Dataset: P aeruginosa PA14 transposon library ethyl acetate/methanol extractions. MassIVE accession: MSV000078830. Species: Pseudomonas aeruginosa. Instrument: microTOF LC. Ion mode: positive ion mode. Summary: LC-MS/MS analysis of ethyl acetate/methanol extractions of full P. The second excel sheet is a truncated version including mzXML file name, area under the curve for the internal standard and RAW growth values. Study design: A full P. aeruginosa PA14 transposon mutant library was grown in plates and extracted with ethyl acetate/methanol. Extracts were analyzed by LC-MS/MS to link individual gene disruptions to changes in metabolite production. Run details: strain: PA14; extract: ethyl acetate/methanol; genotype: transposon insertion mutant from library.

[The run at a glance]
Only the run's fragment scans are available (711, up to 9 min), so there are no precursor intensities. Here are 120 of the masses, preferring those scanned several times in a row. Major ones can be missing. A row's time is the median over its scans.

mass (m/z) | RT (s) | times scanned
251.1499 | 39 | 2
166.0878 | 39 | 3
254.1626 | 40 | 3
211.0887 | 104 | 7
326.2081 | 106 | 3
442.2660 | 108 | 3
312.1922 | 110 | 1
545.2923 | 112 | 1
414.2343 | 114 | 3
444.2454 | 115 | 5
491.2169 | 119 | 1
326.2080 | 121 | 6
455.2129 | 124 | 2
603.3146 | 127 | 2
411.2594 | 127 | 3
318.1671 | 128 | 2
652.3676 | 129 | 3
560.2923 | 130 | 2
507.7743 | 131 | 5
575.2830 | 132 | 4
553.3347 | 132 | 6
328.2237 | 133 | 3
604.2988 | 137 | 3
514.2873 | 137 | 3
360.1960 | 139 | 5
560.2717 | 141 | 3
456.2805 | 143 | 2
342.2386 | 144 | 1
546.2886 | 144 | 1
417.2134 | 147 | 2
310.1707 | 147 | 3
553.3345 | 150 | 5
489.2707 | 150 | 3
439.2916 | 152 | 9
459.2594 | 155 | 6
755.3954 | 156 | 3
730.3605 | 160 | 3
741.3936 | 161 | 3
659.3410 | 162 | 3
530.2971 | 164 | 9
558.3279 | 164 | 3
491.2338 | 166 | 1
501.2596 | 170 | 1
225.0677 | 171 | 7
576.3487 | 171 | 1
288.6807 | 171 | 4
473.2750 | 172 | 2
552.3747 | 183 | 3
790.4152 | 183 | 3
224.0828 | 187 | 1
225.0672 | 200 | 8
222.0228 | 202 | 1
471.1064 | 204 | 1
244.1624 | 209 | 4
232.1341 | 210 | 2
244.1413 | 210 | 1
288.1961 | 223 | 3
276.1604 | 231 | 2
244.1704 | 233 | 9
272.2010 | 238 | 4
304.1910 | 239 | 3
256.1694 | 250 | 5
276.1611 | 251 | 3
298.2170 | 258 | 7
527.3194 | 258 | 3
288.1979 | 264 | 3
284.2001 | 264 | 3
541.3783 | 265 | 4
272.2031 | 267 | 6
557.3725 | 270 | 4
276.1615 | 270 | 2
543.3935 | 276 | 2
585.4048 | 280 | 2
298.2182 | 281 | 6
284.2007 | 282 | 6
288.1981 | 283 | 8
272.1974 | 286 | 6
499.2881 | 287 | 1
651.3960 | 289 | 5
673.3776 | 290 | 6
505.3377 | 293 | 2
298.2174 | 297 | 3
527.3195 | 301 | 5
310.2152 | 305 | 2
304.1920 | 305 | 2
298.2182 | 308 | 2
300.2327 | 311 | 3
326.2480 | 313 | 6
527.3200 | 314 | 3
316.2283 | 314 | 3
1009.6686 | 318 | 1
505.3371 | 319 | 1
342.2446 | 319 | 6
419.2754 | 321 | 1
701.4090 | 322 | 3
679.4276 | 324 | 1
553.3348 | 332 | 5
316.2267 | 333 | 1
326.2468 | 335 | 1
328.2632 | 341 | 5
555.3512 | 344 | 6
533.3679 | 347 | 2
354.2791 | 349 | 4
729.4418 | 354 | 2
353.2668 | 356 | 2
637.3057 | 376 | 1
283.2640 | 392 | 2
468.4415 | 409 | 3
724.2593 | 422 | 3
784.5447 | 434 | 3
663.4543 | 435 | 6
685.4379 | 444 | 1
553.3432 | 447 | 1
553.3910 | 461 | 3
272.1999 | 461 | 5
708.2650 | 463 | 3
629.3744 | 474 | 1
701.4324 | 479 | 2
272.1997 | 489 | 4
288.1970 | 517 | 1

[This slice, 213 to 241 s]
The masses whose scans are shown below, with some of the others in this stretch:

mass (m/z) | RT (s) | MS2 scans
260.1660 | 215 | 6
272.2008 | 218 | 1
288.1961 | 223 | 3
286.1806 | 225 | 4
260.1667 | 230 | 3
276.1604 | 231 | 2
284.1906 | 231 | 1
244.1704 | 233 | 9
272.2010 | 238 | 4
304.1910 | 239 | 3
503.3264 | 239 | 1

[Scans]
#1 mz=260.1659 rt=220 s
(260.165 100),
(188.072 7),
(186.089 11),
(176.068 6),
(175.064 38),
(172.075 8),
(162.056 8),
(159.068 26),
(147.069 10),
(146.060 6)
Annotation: Reads as calcium adduct ion (CaC15H26N+).

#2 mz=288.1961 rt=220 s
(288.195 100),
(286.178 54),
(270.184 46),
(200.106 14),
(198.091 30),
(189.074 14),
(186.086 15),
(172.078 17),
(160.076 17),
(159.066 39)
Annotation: Ion formula probably C18H26NO2+.

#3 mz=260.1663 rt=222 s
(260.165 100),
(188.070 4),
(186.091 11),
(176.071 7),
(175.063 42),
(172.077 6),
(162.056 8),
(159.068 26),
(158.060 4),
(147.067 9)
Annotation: Reads as calcium adduct ion (CaC15H26N+).

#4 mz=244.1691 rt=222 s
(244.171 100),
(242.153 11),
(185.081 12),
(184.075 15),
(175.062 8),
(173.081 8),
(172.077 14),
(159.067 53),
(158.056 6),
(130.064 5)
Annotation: [M+H]+ of C16H21NO, probably HHQ, CCCCCCCc1cc(=O)c2ccccc2[nH]1. Class: Quinolines and derivatives.
Chance of each structure for C16H21NO [M+H]+: 85% HHQ, CCCCCCCc1cc(=O)c2ccccc2[nH]1; 15% none of these
Peak assignments: 130.064: C9H8N+ (C7H14O lost); 172.077: C11H10NO+ (*CCc1cc(=O)c2ccccc2[nH]1); 244.171: precursor

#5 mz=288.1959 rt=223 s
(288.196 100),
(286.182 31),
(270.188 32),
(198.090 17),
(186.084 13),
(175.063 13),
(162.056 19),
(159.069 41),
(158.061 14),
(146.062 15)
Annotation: Ion formula C18H26NO2+; adduct and structure open.

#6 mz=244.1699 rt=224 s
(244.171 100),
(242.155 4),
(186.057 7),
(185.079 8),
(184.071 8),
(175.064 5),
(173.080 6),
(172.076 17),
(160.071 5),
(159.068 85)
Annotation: [M+H]+ of C16H21NO, probably HHQ, CCCCCCCc1cc(=O)c2ccccc2[nH]1. Class: Quinolines and derivatives. A better scan would help confirm this.
Chance of each structure for C16H21NO [M+H]+: 77% HHQ, CCCCCCCc1cc(=O)c2ccccc2[nH]1; 23% none of these
Peak assignments: 172.076: C11H10NO+ (*CCc1cc(=O)c2ccccc2[nH]1); 244.171: precursor

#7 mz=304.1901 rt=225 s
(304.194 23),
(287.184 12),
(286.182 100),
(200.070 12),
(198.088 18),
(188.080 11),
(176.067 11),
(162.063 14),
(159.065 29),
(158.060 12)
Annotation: Ion formula C18H26NO3+; adduct and structure open. Class: Quinolines and derivatives. A better scan would help confirm this.
Peak assignments: 158.060: C10H8NO+ (C8H18O2 lost); 286.182: C18H24NO2+ (H2O lost); 304.194: precursor

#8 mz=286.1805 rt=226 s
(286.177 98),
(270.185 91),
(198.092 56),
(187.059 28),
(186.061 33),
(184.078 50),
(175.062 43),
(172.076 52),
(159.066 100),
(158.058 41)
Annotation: Likely formula C18H23NO2 ([M+H]+, ion C18H24NO2+). Much of the strong signal is not assigned to this ion.

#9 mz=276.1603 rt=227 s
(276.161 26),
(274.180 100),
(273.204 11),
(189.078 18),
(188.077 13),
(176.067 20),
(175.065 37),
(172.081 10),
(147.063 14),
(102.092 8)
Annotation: Ion formula probably C16H22NO3+. A better scan would help confirm this. Much of the strong signal is not assigned to this ion.

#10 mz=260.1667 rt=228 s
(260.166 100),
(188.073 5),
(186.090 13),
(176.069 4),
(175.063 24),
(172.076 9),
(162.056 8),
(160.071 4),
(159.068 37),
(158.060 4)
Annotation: Reads as calcium adduct ion (CaC15H26N+).

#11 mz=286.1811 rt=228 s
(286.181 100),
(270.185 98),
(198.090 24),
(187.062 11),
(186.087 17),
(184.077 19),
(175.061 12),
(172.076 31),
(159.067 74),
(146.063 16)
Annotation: Likely formula C18H23NO2 ([M+H]+, ion C18H24NO2+).
Chance of each structure for C18H23NO2 [M+H]+: 15% CCCCCC=CCc1c(C)c(O)c2ccccc2[n+]1[O-]; 3% 1-hydroxy-2-(non-1-en-1-yl)quinolin-4-one, CCCCCCCC=Cc1cc(=O)c2ccccc2n1O; 82% none of these
Peak assignments: 172.076: C11H10NO+ (C7H14O lost); 184.077: C12H10NO+ (C6H14O lost); 198.090: C13H12NO+ (C5H12O lost); 286.181: precursor

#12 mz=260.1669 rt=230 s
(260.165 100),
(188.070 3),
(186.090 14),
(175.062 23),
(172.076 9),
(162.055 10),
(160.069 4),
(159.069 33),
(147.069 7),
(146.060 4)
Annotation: Reads as calcium adduct ion (CaC15H26N+).

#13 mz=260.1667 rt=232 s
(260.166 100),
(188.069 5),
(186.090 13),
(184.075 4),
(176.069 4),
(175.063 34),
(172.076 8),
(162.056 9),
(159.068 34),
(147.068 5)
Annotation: Reads as calcium adduct ion (CaC15H26N+).

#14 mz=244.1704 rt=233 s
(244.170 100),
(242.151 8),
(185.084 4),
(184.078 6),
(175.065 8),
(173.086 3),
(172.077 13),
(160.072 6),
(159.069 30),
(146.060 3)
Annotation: [M+H]+ of C16H21NO, probably HHQ, CCCCCCCc1cc(=O)c2ccccc2[nH]1. Class: Quinolines and derivatives.
Chance of each structure for C16H21NO [M+H]+: 85% HHQ, CCCCCCCc1cc(=O)c2ccccc2[nH]1; 15% none of these
Peak assignments: 146.060: C9H8NO+ (*c1cc(=O)c2ccccc2[nH]1); 172.077: C11H10NO+ (*CCc1cc(=O)c2ccccc2[nH]1); 244.170: precursor

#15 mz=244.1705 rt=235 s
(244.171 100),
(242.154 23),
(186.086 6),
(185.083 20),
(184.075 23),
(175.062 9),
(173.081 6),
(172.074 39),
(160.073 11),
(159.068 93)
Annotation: HHQ, CCCCCCCc1cc(=O)c2ccccc2[nH]1; C16H21NO, [M+H]+. No standard was run.

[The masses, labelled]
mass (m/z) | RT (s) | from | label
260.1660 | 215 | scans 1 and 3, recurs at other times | probably a calcium adduct ion (perhaps background, or a peak's tail)
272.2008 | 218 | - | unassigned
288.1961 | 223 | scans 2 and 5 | tentatively C18H26NO2+
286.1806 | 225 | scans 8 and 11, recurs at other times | probably C18H23NO2 [M+H]+ (the spectrum may be mixed) (perhaps background, or a peak's tail)
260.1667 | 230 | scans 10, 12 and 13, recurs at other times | probably a calcium adduct ion (perhaps background, or a peak's tail)
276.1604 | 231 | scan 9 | tentatively C16H22NO3+ (the spectrum may be mixed)
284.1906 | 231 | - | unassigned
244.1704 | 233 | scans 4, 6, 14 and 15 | likely HHQ, C16H21NO [M+H]+
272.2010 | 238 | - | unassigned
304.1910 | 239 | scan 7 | probably C18H26NO3+
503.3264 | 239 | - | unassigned